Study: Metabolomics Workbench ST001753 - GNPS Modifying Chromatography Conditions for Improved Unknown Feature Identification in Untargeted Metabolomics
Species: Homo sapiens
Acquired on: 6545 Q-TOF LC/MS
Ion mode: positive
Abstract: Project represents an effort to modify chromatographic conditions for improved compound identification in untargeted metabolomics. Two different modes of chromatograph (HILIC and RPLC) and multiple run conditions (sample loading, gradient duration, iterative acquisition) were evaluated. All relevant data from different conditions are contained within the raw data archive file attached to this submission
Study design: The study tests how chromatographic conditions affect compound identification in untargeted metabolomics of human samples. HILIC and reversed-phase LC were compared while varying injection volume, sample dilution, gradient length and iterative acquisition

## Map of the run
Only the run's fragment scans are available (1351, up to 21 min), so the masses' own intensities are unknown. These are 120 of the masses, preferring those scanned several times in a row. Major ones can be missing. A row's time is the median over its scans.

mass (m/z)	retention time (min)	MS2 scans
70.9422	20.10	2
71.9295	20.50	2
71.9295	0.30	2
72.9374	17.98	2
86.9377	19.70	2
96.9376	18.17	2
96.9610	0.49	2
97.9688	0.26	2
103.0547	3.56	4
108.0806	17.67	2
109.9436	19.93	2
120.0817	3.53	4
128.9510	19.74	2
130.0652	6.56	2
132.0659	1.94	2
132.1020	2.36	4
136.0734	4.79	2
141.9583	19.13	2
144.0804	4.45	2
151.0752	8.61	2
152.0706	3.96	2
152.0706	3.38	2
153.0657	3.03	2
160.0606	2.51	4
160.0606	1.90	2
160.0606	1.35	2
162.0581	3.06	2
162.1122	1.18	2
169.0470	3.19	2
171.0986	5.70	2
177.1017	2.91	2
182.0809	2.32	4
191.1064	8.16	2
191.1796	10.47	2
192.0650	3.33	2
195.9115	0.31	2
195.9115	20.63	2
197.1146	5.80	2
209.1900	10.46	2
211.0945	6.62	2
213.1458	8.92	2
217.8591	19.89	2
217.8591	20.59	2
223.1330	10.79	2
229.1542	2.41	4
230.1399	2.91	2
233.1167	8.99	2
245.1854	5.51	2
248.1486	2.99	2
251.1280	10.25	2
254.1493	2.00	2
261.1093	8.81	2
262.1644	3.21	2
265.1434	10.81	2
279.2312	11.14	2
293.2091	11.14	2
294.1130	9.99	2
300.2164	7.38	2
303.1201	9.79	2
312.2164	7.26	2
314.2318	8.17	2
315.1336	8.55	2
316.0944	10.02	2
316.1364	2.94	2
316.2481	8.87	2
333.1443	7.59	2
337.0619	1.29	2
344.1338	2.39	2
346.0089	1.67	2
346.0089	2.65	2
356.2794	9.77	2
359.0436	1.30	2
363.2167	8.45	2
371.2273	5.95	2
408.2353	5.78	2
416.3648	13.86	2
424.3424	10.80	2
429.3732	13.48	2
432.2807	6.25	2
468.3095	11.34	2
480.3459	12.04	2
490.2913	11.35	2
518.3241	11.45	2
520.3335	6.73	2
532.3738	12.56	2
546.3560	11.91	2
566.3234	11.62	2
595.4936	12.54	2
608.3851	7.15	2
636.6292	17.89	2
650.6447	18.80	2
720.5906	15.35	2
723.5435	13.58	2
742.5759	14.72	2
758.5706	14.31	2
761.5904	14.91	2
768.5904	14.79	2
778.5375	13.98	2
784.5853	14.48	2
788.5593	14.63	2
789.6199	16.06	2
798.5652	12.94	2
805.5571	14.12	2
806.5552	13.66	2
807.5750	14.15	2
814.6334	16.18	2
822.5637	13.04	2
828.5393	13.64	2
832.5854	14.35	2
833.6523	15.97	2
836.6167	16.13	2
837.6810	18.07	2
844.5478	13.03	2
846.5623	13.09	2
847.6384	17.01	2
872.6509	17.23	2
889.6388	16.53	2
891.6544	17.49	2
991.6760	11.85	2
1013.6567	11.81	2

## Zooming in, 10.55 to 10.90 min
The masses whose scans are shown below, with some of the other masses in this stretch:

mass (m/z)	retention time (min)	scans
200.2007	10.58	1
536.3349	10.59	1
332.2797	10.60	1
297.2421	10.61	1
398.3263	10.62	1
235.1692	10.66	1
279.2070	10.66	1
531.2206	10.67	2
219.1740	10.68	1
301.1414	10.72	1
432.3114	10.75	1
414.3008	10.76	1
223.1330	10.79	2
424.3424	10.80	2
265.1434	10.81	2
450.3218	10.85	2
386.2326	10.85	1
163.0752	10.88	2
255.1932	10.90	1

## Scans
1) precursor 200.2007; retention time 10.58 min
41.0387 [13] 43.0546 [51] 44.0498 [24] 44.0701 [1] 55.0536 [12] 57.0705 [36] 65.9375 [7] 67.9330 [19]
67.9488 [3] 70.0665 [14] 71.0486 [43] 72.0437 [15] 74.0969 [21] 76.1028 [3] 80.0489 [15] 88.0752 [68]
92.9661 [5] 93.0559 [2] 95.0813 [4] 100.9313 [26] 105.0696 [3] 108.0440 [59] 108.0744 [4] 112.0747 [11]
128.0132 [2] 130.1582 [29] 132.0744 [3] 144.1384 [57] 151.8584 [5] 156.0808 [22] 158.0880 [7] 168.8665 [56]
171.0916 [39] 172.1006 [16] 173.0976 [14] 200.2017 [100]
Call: C12H26NO+; most likely C12H25NO as [M+H]+. No structure assigned. Confidence 0.94.
Ranked candidates for C12H25NO [M+H]+: Dodecanamide, CCCCCCCCCCCC(N)=O: 0.25; something else: 0.75
Annotated peaks: 41.0387 = C3H5+; 43.0546 = C3H7+; 44.0498 = C2H6N+; 55.0536 = C4H7+; 57.0705 = C4H9+; 71.0486 = C4H7O+; 72.0437 = C3H6NO+; 74.0969 = C4H12N+; 88.0752 = C4H10NO+; 130.1582 = C8H20N+; 144.1384 = C8H18NO+; 200.2017 = C12H26NO+ (precursor)

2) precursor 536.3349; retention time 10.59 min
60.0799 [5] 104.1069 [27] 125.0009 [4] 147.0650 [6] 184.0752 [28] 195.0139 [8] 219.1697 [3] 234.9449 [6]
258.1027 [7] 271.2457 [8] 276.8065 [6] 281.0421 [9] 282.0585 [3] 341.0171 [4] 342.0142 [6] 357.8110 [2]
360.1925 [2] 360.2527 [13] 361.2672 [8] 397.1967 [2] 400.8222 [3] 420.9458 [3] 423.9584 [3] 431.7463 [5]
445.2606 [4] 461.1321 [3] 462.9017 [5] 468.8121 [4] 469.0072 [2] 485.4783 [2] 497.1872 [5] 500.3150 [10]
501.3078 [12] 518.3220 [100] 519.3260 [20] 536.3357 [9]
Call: Tentatively the lipid LPC 18:2;O (C26H50NO8P, [M+H]+). This scan alone may not settle the call. Confidence 0.85.
Annotated peaks: 60.0799 = C3H10N+; 104.1069 = C5H14NO+; 147.0650 = C6H11O4+; 184.0752 = C12H10NO+; 281.0421 = C9H14O8P+; 500.3150 = C26H47NO6P+; 518.3220 = C26H49NO7P+; 536.3357 = C26H51NO8P+ (precursor)

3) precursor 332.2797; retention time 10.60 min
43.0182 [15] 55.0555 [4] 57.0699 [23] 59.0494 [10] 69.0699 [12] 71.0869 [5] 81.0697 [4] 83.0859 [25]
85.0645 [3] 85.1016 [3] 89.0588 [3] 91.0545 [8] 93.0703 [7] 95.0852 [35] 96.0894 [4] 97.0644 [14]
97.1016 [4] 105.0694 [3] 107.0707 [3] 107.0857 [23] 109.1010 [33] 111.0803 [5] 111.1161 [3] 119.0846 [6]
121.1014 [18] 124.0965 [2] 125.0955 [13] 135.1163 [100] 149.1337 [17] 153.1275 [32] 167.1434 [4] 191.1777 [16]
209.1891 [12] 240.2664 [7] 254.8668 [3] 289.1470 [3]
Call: C18H38NO4+; most likely C18H34O4 as [M+NH4]+. No structure assigned. Confidence 0.87.
Ranked candidates for C18H34O4 [M+NH4]+: CC(C)CC(C)(C#CC(C)(CC(C)C)OCCO)OCCO: 0.29; something else: 0.71
Annotated peaks: 43.0182 = C2H3O+; 57.0699 = C4H9+; 59.0494 = C3H7O+; 69.0699 = C5H9+; 83.0859 = C6H11+; 91.0545 = C7H7+; 93.0703 = C7H9+; 95.0852 = C7H11+; 97.0644 = C6H9O+; 97.1016 = C7H13+; 107.0857 = C8H11+; 109.1010 = C8H13+; 111.0803 = C7H11O+; 119.0846 = C9H11+; 121.1014 = C9H13+; 125.0955 = C8H13O+; 135.1163 = C10H15+; 153.1275 = C10H17O+; 167.1434 = C11H19O+

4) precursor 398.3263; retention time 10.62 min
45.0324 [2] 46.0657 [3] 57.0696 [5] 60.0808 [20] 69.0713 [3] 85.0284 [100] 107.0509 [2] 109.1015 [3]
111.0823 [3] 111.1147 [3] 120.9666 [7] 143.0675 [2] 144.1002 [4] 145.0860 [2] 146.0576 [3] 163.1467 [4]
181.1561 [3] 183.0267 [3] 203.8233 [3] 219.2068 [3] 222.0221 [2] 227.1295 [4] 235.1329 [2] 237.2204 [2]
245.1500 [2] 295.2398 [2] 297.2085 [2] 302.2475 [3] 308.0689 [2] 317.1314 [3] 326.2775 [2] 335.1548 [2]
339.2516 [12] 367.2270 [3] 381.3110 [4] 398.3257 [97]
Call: Fragments are those of a acylcarnitine. Mass fits CAR 16:1, C23H43NO4, as [M+H]+.
Annotated peaks: 57.0696 = C4H9+; 60.0808 = C3H10N+; 85.0284 = C4H5O2+; 339.2516 = C20H35O4+; 398.3257 = C23H44NO4+ (precursor)

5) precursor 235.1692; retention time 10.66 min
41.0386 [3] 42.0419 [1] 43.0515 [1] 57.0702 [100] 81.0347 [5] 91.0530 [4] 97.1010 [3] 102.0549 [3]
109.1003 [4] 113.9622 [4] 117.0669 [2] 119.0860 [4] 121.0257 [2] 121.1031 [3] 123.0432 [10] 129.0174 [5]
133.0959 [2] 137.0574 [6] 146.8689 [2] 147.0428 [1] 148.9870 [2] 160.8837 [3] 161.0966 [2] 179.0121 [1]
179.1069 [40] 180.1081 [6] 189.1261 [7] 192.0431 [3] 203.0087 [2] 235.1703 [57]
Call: Precursor loses C4H8 to 179.1069. Ranked ion formulas (unconfirmed): C15H23O2+ 0.78. If C15H23O2+: assigned product ions: 189.1261 C13H17O+, 179.1069 C11H15O2+, 123.0432 C7H7O2+, 119.0860 C9H11+, 57.0702 C4H9+. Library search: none.

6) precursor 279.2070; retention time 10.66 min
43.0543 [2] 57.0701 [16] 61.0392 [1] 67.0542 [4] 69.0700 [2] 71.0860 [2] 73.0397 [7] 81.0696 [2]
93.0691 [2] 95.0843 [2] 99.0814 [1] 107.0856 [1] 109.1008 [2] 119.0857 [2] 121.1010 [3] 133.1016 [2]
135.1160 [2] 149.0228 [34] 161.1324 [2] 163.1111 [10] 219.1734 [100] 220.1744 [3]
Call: C16H27N2O2+; most likely C16H26N2O2 as [M+H]+. No structure assigned. Confidence 0.96. Likely class: Benzene and substituted derivatives.
Ranked candidates for C16H26N2O2 [M+H]+: (3,5-ditert-butyl-4-hydroxyphenyl)methylurea, CC(C)(C)c1cc(CNC(N)=O)cc(C(C)(C)C)c1O: 0.26; CN(Cc1cc(C(C)(C)C)c(O)c(C(C)(C)C)c1)N=O (in silico): 0.12; something else: 0.62
Annotated peaks: 57.0701 = C4H9+; 73.0397 = C2H5N2O+; 163.1111 = C11H15O+; 219.1734 = C15H23O+

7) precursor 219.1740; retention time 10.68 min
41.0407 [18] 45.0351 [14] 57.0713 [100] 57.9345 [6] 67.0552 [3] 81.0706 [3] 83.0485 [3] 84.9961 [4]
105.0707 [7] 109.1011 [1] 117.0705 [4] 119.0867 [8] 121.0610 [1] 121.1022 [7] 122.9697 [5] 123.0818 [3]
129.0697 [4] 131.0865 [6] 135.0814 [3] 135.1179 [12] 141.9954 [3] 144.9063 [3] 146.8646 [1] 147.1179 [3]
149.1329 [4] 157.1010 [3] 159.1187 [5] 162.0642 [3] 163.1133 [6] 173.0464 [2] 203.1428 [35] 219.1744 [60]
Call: Best ion formula, uncertain: C15H23O+. The call may need more than this one scan.

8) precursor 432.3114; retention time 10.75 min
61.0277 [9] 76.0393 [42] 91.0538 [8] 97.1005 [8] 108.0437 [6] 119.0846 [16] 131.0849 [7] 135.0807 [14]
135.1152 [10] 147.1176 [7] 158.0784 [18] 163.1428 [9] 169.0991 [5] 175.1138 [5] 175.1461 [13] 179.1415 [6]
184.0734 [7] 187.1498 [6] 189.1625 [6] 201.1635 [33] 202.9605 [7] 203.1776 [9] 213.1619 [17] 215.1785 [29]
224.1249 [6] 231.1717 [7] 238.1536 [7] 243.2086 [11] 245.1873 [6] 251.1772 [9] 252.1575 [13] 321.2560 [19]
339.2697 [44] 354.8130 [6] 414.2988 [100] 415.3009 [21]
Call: The ion is C26H42NO4+. Confidence 1.00.
Annotated peaks: 61.0277 = C2H5O2+; 76.0393 = C2H6NO2+; 91.0538 = C7H7+; 97.1005 = C7H13+; 108.0437 = C6H6NO+; 119.0846 = C9H11+; 131.0849 = C10H11+; 135.0807 = C9H11O+; 147.1176 = C11H15+; 189.1625 = C14H21+; 201.1635 = C15H21+; 215.1785 = C16H23+; 321.2560 = C24H33+; 414.2988 = C26H40NO3+

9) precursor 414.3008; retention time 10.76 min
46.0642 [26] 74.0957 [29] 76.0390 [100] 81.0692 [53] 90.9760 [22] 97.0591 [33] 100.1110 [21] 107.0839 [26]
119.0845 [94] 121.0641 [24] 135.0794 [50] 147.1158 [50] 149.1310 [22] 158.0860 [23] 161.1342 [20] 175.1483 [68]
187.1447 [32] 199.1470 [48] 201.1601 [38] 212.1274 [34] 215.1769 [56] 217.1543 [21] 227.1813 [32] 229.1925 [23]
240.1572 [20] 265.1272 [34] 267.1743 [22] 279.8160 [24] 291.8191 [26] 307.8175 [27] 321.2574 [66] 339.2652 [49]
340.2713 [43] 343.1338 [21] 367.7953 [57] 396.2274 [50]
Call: The ion is C26H40NO3+.

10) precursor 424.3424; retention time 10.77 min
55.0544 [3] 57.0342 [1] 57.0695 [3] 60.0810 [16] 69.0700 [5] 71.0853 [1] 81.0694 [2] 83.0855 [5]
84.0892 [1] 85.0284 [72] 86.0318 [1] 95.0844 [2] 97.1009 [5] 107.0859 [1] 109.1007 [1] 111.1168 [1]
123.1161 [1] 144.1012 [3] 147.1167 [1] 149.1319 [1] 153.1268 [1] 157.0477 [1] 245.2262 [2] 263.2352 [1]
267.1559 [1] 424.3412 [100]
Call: The ion is C25H46NO4+. Confidence 1.00. Likely class: Fatty Acyls.
Annotated peaks: 60.0810 = C3H10N+; 69.0700 = C5H9+; 83.0855 = C6H11+; 85.0284 = C4H5O2+; 97.1009 = C7H13+; 424.3412 = C25H46NO4+ (precursor)

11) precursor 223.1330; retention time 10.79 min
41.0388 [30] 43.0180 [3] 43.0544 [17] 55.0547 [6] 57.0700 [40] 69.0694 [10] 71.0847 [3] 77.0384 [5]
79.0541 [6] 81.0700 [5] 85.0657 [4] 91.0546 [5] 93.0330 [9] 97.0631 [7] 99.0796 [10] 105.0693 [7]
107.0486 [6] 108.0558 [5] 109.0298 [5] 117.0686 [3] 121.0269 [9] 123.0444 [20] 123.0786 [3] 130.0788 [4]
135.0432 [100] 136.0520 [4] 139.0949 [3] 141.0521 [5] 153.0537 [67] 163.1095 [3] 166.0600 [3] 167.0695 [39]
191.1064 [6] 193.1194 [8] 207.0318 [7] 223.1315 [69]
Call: The ion is C13H19O3+. Confidence 0.99.
Annotated peaks: 41.0388 = C3H5+; 43.0544 = C3H7+; 55.0547 = C4H7+; 57.0700 = C4H9+; 69.0694 = C5H9+; 77.0384 = C6H5+; 79.0541 = C6H7+; 81.0700 = C6H9+; 91.0546 = C7H7+; 93.0330 = C6H5O+; 99.0796 = C6H11O+; 105.0693 = C8H9+; 107.0486 = C7H7O+; 123.0444 = C7H7O2+; 135.0432 = C8H7O2+; 153.0537 = C8H9O3+; 167.0695 = C9H11O3+; 191.1064 = C12H15O2+; 223.1315 = C13H19O3+ (precursor)

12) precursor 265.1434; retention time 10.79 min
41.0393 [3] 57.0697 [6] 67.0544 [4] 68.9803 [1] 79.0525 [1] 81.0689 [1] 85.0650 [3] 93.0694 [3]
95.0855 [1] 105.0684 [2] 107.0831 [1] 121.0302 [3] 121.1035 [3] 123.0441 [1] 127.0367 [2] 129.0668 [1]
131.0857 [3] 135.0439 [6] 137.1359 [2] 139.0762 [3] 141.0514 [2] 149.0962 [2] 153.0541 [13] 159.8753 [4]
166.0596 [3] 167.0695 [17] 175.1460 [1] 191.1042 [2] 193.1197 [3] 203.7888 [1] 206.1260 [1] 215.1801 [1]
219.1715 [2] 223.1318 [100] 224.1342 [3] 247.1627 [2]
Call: The ion is C15H21O4+. Confidence 1.00.
Annotated peaks: 57.0697 = C4H9+; 135.0439 = C8H7O2+; 153.0541 = C8H9O3+; 167.0695 = C9H11O3+; 223.1318 = C13H19O3+

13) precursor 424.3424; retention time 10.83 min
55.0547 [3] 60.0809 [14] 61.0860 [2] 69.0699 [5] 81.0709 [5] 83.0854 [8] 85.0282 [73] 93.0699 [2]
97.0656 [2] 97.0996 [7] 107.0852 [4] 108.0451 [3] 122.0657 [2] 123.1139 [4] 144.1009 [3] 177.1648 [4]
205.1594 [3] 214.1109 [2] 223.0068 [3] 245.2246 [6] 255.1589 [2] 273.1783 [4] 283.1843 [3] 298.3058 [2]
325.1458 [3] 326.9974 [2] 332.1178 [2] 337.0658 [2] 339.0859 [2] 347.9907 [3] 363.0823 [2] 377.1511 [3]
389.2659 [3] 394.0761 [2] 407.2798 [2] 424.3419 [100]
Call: Ranked ion formulas (unconfirmed): C25H46NO4+ 0.71. If right, neutral C25H45NO4, [M+H]+. If C25H46NO4+: fragment formulas: 107.0852 C8H11+, 85.0282 C4H5O2+, 83.0854 C6H11+, 69.0699 C5H9+, 60.0809 C3H10N+, 55.0547 C4H7+. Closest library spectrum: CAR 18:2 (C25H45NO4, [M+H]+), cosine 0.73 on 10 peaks; too weak to name it.

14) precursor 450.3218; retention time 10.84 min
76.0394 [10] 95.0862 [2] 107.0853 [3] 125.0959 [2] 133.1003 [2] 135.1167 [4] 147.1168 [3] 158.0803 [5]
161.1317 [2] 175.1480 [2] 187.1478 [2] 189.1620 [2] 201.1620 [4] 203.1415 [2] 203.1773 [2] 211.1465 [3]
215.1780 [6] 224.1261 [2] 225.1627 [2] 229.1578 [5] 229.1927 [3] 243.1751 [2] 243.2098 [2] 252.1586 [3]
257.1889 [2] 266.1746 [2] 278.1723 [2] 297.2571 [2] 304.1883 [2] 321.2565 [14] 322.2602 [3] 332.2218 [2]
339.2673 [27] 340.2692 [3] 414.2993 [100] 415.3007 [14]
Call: Glycoursodeoxycholic acid, CC(CCC(=O)NCC(=O)O)C1CCC2C3C(O)CC4CC(O)CCC4(C)C3CCC12C or a close isomer (C26H43NO5, [M+H]+). Confidence 0.97. Likely class: Steroids and steroid derivatives.
Annotated peaks: 76.0394 = C2H6NO2+; 135.1167 = C10H15+; 158.0803 = C7H12NO3+; 229.1578 = C16H21O+; 321.2565 = C24H33+; 339.2673 = C24H35O+; 414.2993 = C26H40NO3+

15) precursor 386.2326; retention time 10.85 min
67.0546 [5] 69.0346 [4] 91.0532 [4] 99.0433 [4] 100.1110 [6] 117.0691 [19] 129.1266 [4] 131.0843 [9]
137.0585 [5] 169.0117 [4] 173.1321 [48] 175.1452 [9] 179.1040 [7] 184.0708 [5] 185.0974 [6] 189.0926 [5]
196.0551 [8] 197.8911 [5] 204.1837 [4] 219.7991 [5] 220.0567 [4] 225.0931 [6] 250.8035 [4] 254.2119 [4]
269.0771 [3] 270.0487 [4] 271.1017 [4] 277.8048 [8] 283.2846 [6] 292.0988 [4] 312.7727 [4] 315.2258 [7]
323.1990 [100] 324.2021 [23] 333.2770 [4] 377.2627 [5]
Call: Best ion formula, uncertain: C23H32NO4+. Confidence 0.80.
Annotated peaks: 67.0546 = C5H7+; 91.0532 = C7H7+; 99.0433 = C5H7O2+; 100.1110 = C6H14N+; 117.0691 = C9H9+; 137.0585 = C8H9O2+; 173.1321 = C13H17+; 323.1990 = C22H27O2+

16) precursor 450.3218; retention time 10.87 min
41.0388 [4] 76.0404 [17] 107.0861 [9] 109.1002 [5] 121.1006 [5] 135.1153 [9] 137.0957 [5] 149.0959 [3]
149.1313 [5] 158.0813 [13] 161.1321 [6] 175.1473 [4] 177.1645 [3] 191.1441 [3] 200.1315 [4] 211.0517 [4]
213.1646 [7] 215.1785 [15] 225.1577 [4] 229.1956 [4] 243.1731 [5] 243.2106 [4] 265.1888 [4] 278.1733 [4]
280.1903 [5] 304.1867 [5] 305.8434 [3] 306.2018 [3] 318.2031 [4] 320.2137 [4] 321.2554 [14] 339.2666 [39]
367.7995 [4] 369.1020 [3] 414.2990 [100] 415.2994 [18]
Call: Glycoursodeoxycholic acid, CC(CCC(=O)NCC(=O)O)C1CCC2C3C(O)CC4CC(O)CCC4(C)C3CCC12C or a close isomer (C26H43NO5, [M+H]+). Confidence 0.94. Likely class: Steroids and steroid derivatives.
Annotated peaks: 107.0861 = C8H11+; 109.1002 = C8H13+; 121.1006 = C9H13+; 137.0957 = C9H13O+; 149.1313 = C11H17+; 158.0813 = C7H12NO3+; 161.1321 = C12H17+; 175.1473 = C13H19+; 215.1785 = C16H23+; 243.1731 = C17H23O+; 280.1903 = C16H26NO3+; 339.2666 = C24H35O+; 414.2990 = C26H40NO3+

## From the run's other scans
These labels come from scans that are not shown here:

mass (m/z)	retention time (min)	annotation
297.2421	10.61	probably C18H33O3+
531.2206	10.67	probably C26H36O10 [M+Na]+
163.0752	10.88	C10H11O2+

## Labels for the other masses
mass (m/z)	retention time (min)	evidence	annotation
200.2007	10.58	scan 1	probably C12H25NO [M+H]+
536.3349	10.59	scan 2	tentatively LPC 18:2;O, C26H50NO8P [M+H]+
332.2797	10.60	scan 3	probably C18H34O4 [M+NH4]+
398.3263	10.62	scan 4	CAR 16:1, C23H43NO4 [M+H]+
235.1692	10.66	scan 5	unknown
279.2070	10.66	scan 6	probably C16H26N2O2 [M+H]+
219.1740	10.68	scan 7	tentatively C15H23O+
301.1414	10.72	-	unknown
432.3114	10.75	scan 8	C26H42NO4+
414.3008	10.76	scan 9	probably C26H40NO3+
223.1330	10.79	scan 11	C13H19O3+
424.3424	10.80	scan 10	C25H46NO4+
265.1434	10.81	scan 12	C15H21O4+
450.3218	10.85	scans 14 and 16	Glycoursodeoxycholic acid or an isomer, C26H43NO5 [M+H]+
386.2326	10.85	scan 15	tentatively C23H32NO4+
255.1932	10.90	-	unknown